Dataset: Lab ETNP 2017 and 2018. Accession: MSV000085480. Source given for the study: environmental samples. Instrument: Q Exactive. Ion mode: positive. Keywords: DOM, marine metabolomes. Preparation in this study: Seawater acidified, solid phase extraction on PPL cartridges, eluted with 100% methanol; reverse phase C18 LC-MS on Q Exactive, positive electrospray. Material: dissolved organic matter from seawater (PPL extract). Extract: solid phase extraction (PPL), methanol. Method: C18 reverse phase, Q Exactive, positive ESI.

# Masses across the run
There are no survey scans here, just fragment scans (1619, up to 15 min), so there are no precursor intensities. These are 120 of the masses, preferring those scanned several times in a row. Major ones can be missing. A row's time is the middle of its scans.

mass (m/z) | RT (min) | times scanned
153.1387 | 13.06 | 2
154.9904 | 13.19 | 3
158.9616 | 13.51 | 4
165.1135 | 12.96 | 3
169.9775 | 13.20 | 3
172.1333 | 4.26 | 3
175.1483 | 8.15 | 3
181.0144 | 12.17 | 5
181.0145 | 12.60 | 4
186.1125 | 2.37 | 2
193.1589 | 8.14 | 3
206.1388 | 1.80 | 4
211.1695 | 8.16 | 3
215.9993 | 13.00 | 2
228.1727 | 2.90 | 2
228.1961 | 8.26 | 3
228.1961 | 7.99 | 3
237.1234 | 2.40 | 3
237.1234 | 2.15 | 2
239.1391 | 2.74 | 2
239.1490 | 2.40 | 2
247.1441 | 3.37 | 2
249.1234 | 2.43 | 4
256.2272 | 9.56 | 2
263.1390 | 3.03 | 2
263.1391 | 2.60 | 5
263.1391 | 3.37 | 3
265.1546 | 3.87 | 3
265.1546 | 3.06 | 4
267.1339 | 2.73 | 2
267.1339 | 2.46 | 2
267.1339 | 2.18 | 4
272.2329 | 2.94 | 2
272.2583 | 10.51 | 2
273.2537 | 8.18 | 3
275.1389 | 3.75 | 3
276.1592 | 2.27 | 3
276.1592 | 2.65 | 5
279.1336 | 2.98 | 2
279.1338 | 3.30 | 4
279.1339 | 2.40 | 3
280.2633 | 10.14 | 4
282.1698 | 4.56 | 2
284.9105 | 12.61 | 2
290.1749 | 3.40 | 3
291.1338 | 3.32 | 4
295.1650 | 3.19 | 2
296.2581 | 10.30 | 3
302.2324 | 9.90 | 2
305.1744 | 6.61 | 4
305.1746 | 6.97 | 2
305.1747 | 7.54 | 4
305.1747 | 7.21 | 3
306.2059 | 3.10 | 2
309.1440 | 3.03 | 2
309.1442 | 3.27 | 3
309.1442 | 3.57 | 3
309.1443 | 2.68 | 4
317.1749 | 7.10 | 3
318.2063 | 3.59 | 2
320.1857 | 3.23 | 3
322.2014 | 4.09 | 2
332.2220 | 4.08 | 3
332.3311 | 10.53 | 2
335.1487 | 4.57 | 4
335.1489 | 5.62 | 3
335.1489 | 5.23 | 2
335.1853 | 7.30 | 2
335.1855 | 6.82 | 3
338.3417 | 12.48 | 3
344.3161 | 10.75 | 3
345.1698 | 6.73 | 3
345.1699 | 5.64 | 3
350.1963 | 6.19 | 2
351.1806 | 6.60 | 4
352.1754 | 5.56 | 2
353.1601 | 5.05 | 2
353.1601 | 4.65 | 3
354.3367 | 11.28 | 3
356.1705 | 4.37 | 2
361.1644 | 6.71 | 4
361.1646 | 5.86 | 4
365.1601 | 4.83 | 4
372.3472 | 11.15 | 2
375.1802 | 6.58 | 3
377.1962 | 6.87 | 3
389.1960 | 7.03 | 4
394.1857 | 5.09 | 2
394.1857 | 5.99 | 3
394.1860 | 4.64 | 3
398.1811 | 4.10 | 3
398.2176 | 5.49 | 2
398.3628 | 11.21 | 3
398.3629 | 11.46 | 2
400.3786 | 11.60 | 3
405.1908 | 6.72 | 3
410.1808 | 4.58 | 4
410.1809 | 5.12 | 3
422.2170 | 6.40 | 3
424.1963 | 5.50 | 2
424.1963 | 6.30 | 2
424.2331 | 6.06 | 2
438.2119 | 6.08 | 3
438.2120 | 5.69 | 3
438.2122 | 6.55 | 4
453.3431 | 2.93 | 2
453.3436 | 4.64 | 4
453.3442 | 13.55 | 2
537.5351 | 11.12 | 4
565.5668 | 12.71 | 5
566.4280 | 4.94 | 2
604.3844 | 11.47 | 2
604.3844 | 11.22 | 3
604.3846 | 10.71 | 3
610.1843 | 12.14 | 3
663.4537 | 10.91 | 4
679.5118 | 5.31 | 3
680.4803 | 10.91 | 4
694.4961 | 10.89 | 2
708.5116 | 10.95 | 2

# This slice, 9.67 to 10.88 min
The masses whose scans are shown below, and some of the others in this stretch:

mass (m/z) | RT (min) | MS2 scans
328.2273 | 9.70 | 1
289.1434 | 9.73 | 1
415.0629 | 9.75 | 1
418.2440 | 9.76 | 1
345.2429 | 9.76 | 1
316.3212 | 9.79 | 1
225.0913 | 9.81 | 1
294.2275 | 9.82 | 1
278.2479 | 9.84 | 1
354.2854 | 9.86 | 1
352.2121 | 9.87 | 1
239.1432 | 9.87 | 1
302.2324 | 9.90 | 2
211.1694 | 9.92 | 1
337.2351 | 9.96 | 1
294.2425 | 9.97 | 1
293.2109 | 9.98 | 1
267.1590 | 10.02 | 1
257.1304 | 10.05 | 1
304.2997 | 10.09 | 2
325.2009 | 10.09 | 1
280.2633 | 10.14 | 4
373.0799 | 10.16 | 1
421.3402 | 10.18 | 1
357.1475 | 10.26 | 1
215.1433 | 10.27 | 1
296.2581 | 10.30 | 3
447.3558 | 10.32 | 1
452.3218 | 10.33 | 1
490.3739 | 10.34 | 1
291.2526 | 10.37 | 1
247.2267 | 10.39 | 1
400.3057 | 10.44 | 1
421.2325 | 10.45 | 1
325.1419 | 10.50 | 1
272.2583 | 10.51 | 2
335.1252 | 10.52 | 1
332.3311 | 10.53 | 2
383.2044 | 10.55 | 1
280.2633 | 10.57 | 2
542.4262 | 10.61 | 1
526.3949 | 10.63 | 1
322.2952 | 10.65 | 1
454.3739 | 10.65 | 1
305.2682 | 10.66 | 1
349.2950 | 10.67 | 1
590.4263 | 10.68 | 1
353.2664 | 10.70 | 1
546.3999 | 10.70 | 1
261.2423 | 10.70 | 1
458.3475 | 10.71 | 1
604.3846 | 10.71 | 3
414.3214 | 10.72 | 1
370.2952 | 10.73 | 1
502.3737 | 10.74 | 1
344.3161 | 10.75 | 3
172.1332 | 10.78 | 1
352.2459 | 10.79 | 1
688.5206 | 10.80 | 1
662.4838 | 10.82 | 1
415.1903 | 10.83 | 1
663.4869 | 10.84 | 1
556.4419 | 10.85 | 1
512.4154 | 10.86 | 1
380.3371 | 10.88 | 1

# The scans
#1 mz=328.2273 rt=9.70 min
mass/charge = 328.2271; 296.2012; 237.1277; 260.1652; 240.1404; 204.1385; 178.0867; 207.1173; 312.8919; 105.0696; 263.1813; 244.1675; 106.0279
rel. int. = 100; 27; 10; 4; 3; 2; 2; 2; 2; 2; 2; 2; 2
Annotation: Best ion formula, uncertain: C21H30NO2+.
Assigned peaks:
  105.0696 C8H9+
  106.0279 C6H4NO+
  178.0867 C10H12NO2+
  204.1385 C13H18NO+
  260.1652 C16H22NO2+ (C5H8 lost)
  296.2012 C20H26NO+ (CH4O lost)
  328.2271 C21H30NO2+ precursor
Ranked candidates:
  COC(=O)c1cccc2c3c(n(C(C)C)c12)CCC(C(C)(C)C)C3 as [M+H]+ 0.11
  COC1=C(C)CC23CCN(C)C(Cc4ccc(OC)c(C)c42)C3C1 as [M+H]+ 0.05
  COC(=O)C1CCC2C3CCC4N(C)C(=O)C=CC4(C)C3CCC12C as [M+H-H2O]+ 0.04
  other 0.80

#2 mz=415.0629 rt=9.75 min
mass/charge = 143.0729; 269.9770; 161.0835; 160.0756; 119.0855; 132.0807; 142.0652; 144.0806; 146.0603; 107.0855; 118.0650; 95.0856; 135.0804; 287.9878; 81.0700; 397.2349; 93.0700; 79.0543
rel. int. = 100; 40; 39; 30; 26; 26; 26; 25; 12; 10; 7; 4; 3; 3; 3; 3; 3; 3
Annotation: Candidate ion formulas, none certain: C16H19N2O7S2+ 0.62. Top candidate: [M+H]+ of C16H18N2O7S2. Assuming C16H19N2O7S2+: assigned ions: 160.0756 C10H10NO+, 146.0603 C9H8NO+, 144.0806 C10H10N+, 142.0652 C10H8N+, 132.0807 C9H10N+, 119.0855 C9H11+, 118.0650 C8H8N+, 107.0855 C8H11+.

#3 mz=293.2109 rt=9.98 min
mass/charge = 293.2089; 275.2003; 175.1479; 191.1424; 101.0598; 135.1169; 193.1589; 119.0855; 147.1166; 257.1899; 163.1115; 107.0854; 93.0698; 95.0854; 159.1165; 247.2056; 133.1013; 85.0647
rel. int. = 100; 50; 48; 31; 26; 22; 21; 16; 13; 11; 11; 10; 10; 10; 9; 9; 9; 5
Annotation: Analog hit: 5-hydroxyculmorin | CC1(C)C(O)CCC2(C)C3C(O)CC2(C)C(O)C31 | [M+H-H2O]+ | delta +56.0262 | +C3H4O. 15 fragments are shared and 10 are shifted. Ion formula C18H29O3+. Treat the relationship as a lead only.
Assigned peaks:
  85.0647 C5H9O+
  93.0698 C7H9+
  95.0854 C7H11+
  107.0854 C8H11+
  119.0855 C9H11+
  133.1013 C10H13+
  135.1169 C10H15+
  147.1166 C11H15+
  159.1165 C12H15+
  163.1115 C11H15O+
  175.1479 C13H19+
  191.1424 C13H19O+
  193.1589 C13H21O+
  247.2056 C17H27O+ (CH2O2 lost)
  257.1899 C18H25O+ (2 H2O lost)
  275.2003 C18H27O2+ (H2O lost)
  293.2089 C18H29O3+ precursor

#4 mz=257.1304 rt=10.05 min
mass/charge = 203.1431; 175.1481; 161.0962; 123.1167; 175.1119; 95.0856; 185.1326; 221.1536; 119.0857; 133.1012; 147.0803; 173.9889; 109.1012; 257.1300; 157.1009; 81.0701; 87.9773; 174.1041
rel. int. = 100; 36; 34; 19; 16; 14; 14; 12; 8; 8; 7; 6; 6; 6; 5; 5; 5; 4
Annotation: Likely formula C14H21ClO2 ([M+H]+, ion C14H22ClO2+).
Assigned peaks:
  81.0701 C6H9+
  95.0856 C7H11+
  109.1012 C8H13+
  119.0857 C9H11+
  123.1167 C9H15+
  133.1012 C10H13+
  157.1009 C12H13+
  161.0962 C11H13O+
  175.1119 C12H15O+
  175.1481 C13H19+ (CH3ClO2 lost)
  185.1326 C14H17+
  203.1431 C14H19O+
  221.1536 C14H21O2+ (HCl lost)
  257.1300 C14H22ClO2+ precursor

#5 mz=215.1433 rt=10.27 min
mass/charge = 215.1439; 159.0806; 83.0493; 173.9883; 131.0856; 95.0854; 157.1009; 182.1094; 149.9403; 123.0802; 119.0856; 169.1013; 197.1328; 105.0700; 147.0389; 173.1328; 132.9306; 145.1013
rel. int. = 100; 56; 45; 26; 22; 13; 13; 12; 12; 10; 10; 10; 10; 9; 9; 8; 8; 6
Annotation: Ion formula C15H19O+; adduct and structure open.
Assigned peaks:
  83.0493 C5H7O+
  95.0854 C7H11+
  105.0700 C8H9+
  119.0856 C9H11+ (C6H8O lost)
  123.0802 C8H11O+ (C7H8 lost)
  131.0856 C10H11+ (C5H8O lost)
  145.1013 C11H13+ (C4H6O lost)
  157.1009 C12H13+ (C3H6O lost)
  159.0806 C11H11O+ (C4H8 lost)
  169.1013 C13H13+ (C2H6O lost)
  173.1328 C13H17+ (C2H2O lost)
  182.1094 C14H14+•
  197.1328 C15H17+ (H2O lost)
  215.1439 C15H19O+ precursor
Ranked candidates for C15H18O [M+H]+:
  2-methyl-6-(4-methylphenyl)hepta-2,5-dien-4-one, CC(C)=CC(=O)C=C(C)c1ccc(C)cc1 0.39
  4,5-dimethyl-4-(4-methylphenyl)bicyclo[3.1.0]hexan-2-one, Cc1ccc(C2(C)CC(=O)C3CC32C)cc1 0.03
  other 0.58

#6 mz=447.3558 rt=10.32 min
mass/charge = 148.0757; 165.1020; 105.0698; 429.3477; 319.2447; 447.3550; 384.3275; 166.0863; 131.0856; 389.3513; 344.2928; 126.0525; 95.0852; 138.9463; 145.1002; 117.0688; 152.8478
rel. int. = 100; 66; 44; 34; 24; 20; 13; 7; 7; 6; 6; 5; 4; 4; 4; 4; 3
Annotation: Likely formula C27H46N2O3 ([M+H]+, ion C27H47N2O3+).
Assigned peaks:
  95.0852 C7H11+
  105.0698 C8H9+
  131.0856 C10H11+
  148.0757 C9H10NO+
  165.1020 C9H13N2O+
  166.0863 C9H12NO2+
  384.3275 C26H42NO+ (CH5NO2 lost)
  389.3513 C25H45N2O+ (C2H2O2 lost)
  429.3477 C27H45N2O2+ (H2O lost)
  447.3550 C27H47N2O3+ precursor

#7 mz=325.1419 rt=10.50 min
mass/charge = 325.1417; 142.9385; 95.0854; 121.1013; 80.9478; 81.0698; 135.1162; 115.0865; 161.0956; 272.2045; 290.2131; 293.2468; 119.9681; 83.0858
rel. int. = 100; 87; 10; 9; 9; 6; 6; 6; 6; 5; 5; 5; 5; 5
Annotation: Small ions: 121.1013 C9H13+, 115.0865 C5H11N2O+, 95.0854 C7H11+, 83.0858 C6H11+, 81.0698 C6H9+.

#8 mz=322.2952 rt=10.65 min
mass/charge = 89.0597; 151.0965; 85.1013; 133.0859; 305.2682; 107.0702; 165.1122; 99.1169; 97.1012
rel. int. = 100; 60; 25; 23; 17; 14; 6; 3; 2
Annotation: Tentatively 2-[2-(2-undecoxyethoxy)ethoxy]ethanol, CCCCCCCCCCCOCCOCCOCCO or a related isomer (C17H36O4, [M+NH4]+). Likely class: Organooxygen compounds.
Assigned peaks:
  85.1013 C6H13+
  107.0702 C4H11O3+
  151.0965 C6H15O4+
  165.1122 C7H17O4+
  305.2682 C17H37O4+ (NH3 lost)

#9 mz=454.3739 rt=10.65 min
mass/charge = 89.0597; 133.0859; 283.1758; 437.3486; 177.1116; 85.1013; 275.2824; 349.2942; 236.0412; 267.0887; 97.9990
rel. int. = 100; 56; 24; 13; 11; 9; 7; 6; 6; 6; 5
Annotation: Tentatively CCCCCCCCCCCOCCOCCOCCOCCOCCOCCO or a related isomer (C23H48O7, [M+NH4]+). Likely class: Organooxygen compounds.
Assigned peaks:
  85.1013 C6H13+
  89.0597 C4H9O2+
  133.0859 C6H13O3+
  177.1116 C8H17O4+
  283.1758 C12H27O7+
  349.2942 C19H41O5+
  437.3486 C23H49O7+ (NH3 lost)

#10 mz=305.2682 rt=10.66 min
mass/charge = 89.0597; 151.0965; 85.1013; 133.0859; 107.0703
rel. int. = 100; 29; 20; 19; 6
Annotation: Appears at about the same time as scan 8, and together they fit one molecule, C17H36O4, as [M+NH4]+ there and [M+H]+ here. [M+H]+ of C17H36O4; probably 2-[2-(2-undecoxyethoxy)ethoxy]ethanol, CCCCCCCCCCCOCCOCCOCCO or a near isomer. Likely class: Organooxygen compounds.
Assigned peaks:
  85.1013 C6H13+
  107.0703 C4H11O3+
  151.0965 C6H15O4+

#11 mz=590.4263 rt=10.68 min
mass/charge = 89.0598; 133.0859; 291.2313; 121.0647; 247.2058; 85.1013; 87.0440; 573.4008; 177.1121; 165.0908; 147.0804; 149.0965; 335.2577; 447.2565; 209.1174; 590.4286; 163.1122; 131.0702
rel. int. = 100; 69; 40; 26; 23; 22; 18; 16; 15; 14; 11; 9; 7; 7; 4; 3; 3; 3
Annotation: Tentatively CCCCCCCCCc1ccc(OCCOCCOCCOCCOCCOCCOCCOCCO)cc1 or a related isomer (C31H56O9, [M+NH4]+). Likely class: Phenol ethers.
Assigned peaks:
  85.1013 C6H13+
  87.0440 C4H7O2+
  121.0647 C8H9O+
  147.0804 C10H11O+
  149.0965 C10H13O+
  165.0908 C10H13O2+
  209.1174 C12H17O3+
  247.2058 C17H27O+
  291.2313 C19H31O2+
  573.4008 C31H57O9+ (NH3 lost)
  590.4286 C31H60NO9+ precursor
Ranked candidates for C31H56O9 [M+NH4]+:
  CCCCCCCCCc1ccc(OCCOCCOCCOCCOCCOCCOCCOCCO)cc1 0.30
  CCCCCCC(C)(C)c1ccc(OCCOCCOCCOCCOCCOCCOCCOCCO)cc1 0.20
  other 0.50

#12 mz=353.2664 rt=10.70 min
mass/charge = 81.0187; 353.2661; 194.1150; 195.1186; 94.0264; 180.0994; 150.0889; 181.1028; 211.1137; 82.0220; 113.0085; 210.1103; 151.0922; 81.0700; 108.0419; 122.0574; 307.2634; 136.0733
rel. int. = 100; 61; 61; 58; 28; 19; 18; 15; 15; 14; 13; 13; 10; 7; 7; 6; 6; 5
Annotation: Best ion formula, uncertain: C19H38NaO4+.

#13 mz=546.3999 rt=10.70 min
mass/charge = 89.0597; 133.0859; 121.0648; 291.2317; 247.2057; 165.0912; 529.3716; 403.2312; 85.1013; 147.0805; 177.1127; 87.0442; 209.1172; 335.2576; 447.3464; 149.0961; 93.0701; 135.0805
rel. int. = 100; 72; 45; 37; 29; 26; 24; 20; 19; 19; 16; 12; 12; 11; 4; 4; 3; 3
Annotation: Tentatively CCCCCCCCCc1ccc(OCCOCCOCCOCCOCCOCCOCCO)cc1 or a related isomer (C29H52O8, [M+NH4]+). Likely class: Benzene and substituted derivatives.
Assigned peaks:
  85.1013 C6H13+
  87.0442 C4H7O2+
  121.0648 C8H9O+
  147.0805 C10H11O+
  165.0912 C10H13O2+
  209.1172 C12H17O3+
  247.2057 C17H27O+
  291.2317 C19H31O2+
  403.2312 C20H35O8+
  529.3716 C29H53O8+ (NH3 lost)
Ranked candidates for C29H52O8 [M+NH4]+:
  CCCCCCCCCc1ccc(OCCOCCOCCOCCOCCOCCOCCO)cc1 0.22
  CCCCCCC(C)(C)c1ccc(OCCOCCOCCOCCOCCOCCOCCO)cc1 0.18
  other 0.60

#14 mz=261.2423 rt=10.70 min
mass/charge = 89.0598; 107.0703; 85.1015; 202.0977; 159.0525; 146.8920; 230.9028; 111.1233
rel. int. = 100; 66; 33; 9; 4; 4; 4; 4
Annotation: [M+H]+ of C15H32O3; probably 2-(2-undecoxyethoxy)ethanol, CCCCCCCCCCCOCCOCCO or a near isomer. Likely class: Organooxygen compounds.
Assigned peaks:
  85.1015 C6H13+
  107.0703 C4H11O3+

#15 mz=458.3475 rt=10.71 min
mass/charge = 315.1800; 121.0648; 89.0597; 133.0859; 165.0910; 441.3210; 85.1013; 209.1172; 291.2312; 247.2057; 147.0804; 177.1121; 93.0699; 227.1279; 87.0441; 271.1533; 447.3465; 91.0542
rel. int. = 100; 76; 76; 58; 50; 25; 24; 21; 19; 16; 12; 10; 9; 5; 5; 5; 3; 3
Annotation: Likely formula C25H44O6 ([M+NH4]+, ion C25H48NO6+). Likely class: Benzene and substituted derivatives.
Assigned peaks:
  85.1013 C6H13+
  87.0441 C4H7O2+
  93.0699 C7H9+
  121.0648 C8H9O+
  147.0804 C10H11O+
  165.0910 C10H13O2+
  209.1172 C12H17O3+
  227.1279 C12H19O4+
  247.2057 C17H27O+
  271.1533 C14H23O5+
  315.1800 C16H27O6+
  441.3210 C25H45O6+ (NH3 lost)
Ranked candidates for C25H44O6 [M+NH4]+:
  CCCCCCC(C)(C)c1ccc(OCCOCCOCCOCCOCCO)cc1 0.28
  CCCCCCCCCc1ccc(OCCOCCOCCOCCOCCO)cc1 0.14
  other 0.58

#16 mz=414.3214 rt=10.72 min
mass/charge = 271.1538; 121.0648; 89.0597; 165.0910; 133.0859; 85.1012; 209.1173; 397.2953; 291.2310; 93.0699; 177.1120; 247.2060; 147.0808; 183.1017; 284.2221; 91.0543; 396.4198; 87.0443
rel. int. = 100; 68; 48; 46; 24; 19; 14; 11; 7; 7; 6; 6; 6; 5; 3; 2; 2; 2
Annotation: Likely formula C23H40O5 ([M+NH4]+, ion C23H44NO5+).
Assigned peaks:
  85.1012 C6H13+
  93.0699 C7H9+
  121.0648 C8H9O+
  147.0808 C10H11O+
  165.0910 C10H13O2+
  183.1017 C10H15O3+
  209.1173 C12H17O3+
  271.1538 C14H23O5+
  397.2953 C23H41O5+ (NH3 lost)

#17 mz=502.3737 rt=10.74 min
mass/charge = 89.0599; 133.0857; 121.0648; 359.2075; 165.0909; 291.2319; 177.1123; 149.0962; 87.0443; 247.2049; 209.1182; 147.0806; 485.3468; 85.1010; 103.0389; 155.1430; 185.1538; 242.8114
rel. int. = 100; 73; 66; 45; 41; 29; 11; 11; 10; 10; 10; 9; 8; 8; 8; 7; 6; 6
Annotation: Likely formula C27H48O7 ([M+NH4]+, ion C27H52NO7+). Likely class: Benzene and substituted derivatives.
Assigned peaks:
  85.1010 C6H13+
  87.0443 C4H7O2+
  103.0389 C4H7O3+
  121.0648 C8H9O+
  147.0806 C10H11O+
  149.0962 C10H13O+
  155.1430 C10H19O+
  165.0909 C10H13O2+
  185.1538 C11H21O2+
  209.1182 C12H17O3+
  247.2049 C17H27O+
  359.2075 C18H31O7+
  485.3468 C27H49O7+ (NH3 lost)
Ranked candidates for C27H48O7 [M+NH4]+:
  CCCCCCC(C)(C)c1ccc(OCCOCCOCCOCCOCCOCCO)cc1 0.21
  CCCCCCCCCc1ccc(OCCOCCOCCOCCOCCOCCO)cc1 0.14
  other 0.65

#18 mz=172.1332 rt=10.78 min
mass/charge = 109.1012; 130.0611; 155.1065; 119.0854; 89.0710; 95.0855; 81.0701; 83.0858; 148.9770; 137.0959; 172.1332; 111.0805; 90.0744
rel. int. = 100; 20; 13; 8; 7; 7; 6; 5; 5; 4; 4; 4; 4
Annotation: Likely formula C9H14O2 ([M+NH4]+, ion C9H18NO2+).
Assigned peaks:
  81.0701 C6H9+ (C3H9NO2 lost)
  83.0858 C6H11+ (C3H7NO2 lost)
  95.0855 C7H11+ (C2H7NO2 lost)
  109.1012 C8H13+ (CH5NO2 lost)
  119.0854 C9H11+ (2 H2O + NH3 lost)
  137.0959 C9H13O+ (H2O + NH3 lost)
  155.1065 C9H15O2+ (NH3 lost)
  172.1332 C9H18NO2+ precursor

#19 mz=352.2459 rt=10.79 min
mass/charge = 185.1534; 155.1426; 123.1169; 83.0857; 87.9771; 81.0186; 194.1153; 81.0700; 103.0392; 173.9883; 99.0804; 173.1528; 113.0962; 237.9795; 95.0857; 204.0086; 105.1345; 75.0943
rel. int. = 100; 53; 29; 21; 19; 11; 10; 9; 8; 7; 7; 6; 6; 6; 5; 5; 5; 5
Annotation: Likely formula C18H35NO4 ([M+Na]+, ion C18H35NNaO4+). A better scan would help confirm this.
Assigned peaks:
  81.0700 C6H9+
  83.0857 C6H11+
  95.0857 C7H11+
  99.0804 C6H11O+
  103.0392 C4H7O3+
  113.0962 C7H13O+
  123.1169 C9H15+
  155.1426 C10H19O+
  173.1528 C10H21O2+
  185.1534 C11H21O2+
  194.1153 C9H17NNaO2+
Ranked candidates for C18H35NO4 [M+Na]+:
  CCCCCCCCC1OOC(CCCCCCCC(N)=O)O1 (in silico) 0.14
  other 0.86

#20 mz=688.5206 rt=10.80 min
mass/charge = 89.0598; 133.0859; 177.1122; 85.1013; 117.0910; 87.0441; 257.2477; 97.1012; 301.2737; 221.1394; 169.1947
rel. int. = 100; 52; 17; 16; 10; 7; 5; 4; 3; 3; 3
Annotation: Likely formula C34H70O12 ([M+NH4]+, ion C34H74NO12+). Likely class: Organooxygen compounds.
Assigned peaks:
  85.1013 C6H13+
  87.0441 C4H7O2+
  89.0598 C4H9O2+
  117.0910 C6H13O2+
  133.0859 C6H13O3+
  177.1122 C8H17O4+
  257.2477 C16H33O2+
Ranked candidates for C34H70O12 [M+NH4]+:
  CCCCCCCCCCCCOCCOCCOCCOCCOCCOCCOCCOCCOCCOCCOCCO 0.46
  CCCCCCCCCCOCC(C)OCC(C)OCCOCCOCCOCCOCCOCCOCCOCCOCCO (in silico) 0.06
  other 0.48

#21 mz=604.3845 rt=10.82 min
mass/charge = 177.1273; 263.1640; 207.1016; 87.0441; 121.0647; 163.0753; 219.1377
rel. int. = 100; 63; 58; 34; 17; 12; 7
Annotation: Likely Cc1cc(CCC(=O)OCCOCCOCCOC(=O)CCc2cc(C)c(O)c(C(C)(C)C)c2)cc(C(C)(C)C)c1O (C34H50O8, [M+NH4]+). Likely class: Benzene and substituted derivatives.
Assigned peaks:
  87.0441 C4H7O2+
  121.0647 C8H9O+
  163.0753 C10H11O2+
  177.1273 C12H17O+
  207.1016 C12H15O3+
  219.1377 C14H19O2+
  263.1640 C16H23O3+
Ranked candidates for C34H50O8 [M+NH4]+:
  Cc1cc(CCC(=O)OCCOCCOCCOC(=O)CCc2cc(C)c(O)c(C(C)(C)C)c2)cc(C(C)(C)C)c1O 0.85
  other 0.15

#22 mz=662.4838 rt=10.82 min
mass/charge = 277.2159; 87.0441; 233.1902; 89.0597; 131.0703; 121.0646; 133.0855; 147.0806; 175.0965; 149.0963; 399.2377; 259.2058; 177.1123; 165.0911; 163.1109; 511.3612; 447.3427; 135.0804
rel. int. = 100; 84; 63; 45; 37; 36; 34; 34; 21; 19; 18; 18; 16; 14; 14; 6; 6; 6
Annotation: Likely formula C35H64O10 ([M+NH4]+, ion C35H68NO10+).
Assigned peaks:
  87.0441 C4H7O2+
  121.0646 C8H9O+
  131.0703 C6H11O3+
  135.0804 C9H11O+
  147.0806 C10H11O+
  149.0963 C10H13O+
  163.1109 C11H15O+
  165.0911 C10H13O2+
  175.0965 C8H15O4+
  233.1902 C16H25O+
  259.2058 C18H27O+
  277.2159 C18H29O2+

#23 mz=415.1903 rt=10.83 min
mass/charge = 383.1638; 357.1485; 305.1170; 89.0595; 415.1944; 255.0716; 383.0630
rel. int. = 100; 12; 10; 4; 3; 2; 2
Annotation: Candidate ion formulas, none certain: C27H27O4+ 0.81; C19H31N2O6S+ 0.15. Assuming C27H27O4+: assigned ions: 383.1638 C26H23O3+, 357.1485 C24H21O3+, 305.1170 C20H17O3+. Losses from the precursor: CH4O to 383.1638.

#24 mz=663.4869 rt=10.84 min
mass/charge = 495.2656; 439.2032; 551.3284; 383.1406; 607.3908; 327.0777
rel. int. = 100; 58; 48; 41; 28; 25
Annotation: Ion formula C35H68NO10+; adduct and structure open. The selected precursor is its M+1 isotope peak.

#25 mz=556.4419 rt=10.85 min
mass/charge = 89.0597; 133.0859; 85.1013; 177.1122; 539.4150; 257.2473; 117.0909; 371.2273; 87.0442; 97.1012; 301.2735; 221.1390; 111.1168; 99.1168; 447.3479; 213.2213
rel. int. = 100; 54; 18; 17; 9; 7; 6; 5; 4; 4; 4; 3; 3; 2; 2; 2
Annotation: Tentatively Octaethylene glycol monododecyl ether, CCCCCCCCCCCCOCCOCCOCCOCCOCCOCCOCCOCCO or a related isomer (C28H58O9, [M+NH4]+). Likely class: Organooxygen compounds.
Assigned peaks:
  85.1013 C6H13+
  87.0442 C4H7O2+
  89.0597 C4H9O2+
  117.0909 C6H13O2+
  133.0859 C6H13O3+
  177.1122 C8H17O4+
  257.2473 C16H33O2+
  371.2273 C16H35O9+
  539.4150 C28H59O9+ (NH3 lost)

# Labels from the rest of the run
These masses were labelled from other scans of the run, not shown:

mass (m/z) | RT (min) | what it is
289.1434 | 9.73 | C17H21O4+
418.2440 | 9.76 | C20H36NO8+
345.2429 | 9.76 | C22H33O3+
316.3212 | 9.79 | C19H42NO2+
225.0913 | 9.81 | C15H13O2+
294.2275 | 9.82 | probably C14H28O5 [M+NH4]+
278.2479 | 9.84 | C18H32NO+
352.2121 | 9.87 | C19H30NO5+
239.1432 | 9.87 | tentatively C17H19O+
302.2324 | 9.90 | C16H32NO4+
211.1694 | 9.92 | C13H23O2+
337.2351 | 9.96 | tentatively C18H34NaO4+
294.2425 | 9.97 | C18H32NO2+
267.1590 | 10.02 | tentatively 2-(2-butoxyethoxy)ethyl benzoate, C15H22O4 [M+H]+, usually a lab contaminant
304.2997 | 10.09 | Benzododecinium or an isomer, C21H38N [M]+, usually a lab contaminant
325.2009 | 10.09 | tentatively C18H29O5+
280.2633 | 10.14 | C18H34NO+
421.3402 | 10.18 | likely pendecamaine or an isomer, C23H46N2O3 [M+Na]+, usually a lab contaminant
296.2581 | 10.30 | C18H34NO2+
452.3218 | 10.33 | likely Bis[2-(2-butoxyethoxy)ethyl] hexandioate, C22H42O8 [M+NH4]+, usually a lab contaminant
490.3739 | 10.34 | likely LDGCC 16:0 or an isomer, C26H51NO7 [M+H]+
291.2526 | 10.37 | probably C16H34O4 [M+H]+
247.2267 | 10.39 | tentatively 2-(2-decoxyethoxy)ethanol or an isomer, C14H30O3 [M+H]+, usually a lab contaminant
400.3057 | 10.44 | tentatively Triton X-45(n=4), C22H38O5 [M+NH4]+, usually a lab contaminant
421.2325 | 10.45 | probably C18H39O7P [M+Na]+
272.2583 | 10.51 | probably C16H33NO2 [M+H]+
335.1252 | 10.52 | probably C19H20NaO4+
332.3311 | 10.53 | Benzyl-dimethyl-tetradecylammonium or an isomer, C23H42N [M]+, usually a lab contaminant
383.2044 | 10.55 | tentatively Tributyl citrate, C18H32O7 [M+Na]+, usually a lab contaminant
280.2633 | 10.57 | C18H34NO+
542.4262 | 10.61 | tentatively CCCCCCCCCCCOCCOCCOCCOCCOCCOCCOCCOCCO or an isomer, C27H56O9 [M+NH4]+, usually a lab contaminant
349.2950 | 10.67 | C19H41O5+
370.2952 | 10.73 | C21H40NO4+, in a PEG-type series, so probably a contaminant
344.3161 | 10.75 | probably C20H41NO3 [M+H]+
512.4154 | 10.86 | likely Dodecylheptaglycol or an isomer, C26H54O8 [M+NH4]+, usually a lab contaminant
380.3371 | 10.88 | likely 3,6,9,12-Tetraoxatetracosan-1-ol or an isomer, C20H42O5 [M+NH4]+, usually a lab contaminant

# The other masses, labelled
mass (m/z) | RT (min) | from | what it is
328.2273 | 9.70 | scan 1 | tentatively C21H30NO2+
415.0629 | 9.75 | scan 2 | no label
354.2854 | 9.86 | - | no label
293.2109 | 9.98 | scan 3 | C18H29O3+
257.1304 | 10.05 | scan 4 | probably C14H21ClO2 [M+H]+
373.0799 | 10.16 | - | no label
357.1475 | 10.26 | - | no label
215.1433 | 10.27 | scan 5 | C15H19O+
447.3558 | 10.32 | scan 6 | probably C27H46N2O3 [M+H]+
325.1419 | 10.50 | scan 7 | no label
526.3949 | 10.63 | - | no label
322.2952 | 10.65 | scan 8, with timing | probably [M+NH4]+ of the molecule that gives 305.2682 (likely 2-[2-(2-undecoxyethoxy)ethoxy]ethanol or an isomer), usually a lab contaminant
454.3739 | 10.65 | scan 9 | tentatively CCCCCCCCCCCOCCOCCOCCOCCOCCOCCO or an isomer, C23H48O7 [M+NH4]+, usually a lab contaminant
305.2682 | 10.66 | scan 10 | likely 2-[2-(2-undecoxyethoxy)ethoxy]ethanol or an isomer, C17H36O4 [M+H]+, usually a lab contaminant
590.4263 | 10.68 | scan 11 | tentatively CCCCCCCCCc1ccc(OCCOCCOCCOCCOCCOCCOCCOCCO)cc1 or an isomer, C31H56O9 [M+NH4]+, usually a lab contaminant
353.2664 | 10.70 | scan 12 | tentatively C19H38NaO4+
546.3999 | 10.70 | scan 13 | tentatively CCCCCCCCCc1ccc(OCCOCCOCCOCCOCCOCCOCCO)cc1 or an isomer, C29H52O8 [M+NH4]+, usually a lab contaminant
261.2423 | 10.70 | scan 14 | likely 2-(2-undecoxyethoxy)ethanol or an isomer, C15H32O3 [M+H]+, usually a lab contaminant
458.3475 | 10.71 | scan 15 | probably C25H44O6 [M+NH4]+, in a PEG-type series, so probably a contaminant
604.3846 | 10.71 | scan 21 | likely Cc1cc(CCC(=O)OCCOCCOCCOC(=O)CCc2cc(C)c(O)c(C(C)(C)C)c2)cc(C(C)(C)C)c1O, C34H50O8 [M+NH4]+, usually a lab contaminant
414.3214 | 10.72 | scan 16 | probably C23H40O5 [M+NH4]+, in a PEG-type series, so probably a contaminant
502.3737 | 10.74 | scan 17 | probably C27H48O7 [M+NH4]+, in a PEG-type series, so probably a contaminant
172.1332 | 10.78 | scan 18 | probably C9H14O2 [M+NH4]+
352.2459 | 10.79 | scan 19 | probably C18H35NO4 [M+Na]+
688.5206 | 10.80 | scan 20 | probably C34H70O12 [M+NH4]+
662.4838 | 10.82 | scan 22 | probably C35H64O10 [M+NH4]+
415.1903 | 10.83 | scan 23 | no label
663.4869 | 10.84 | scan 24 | perhaps an isotope peak of C35H68NO10+
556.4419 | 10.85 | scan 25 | tentatively Octaethylene glycol monododecyl ether or an isomer, C28H58O9 [M+NH4]+, usually a lab contaminant

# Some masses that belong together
- At 10.66 min, 2 masses probably come from one molecule, likely 2-[2-(2-undecoxyethoxy)ethoxy]ethanol or an isomer (C17H36O4), usually a lab contaminant: 305.2682 [M+H]+ and 322.2952 [M+NH4]+.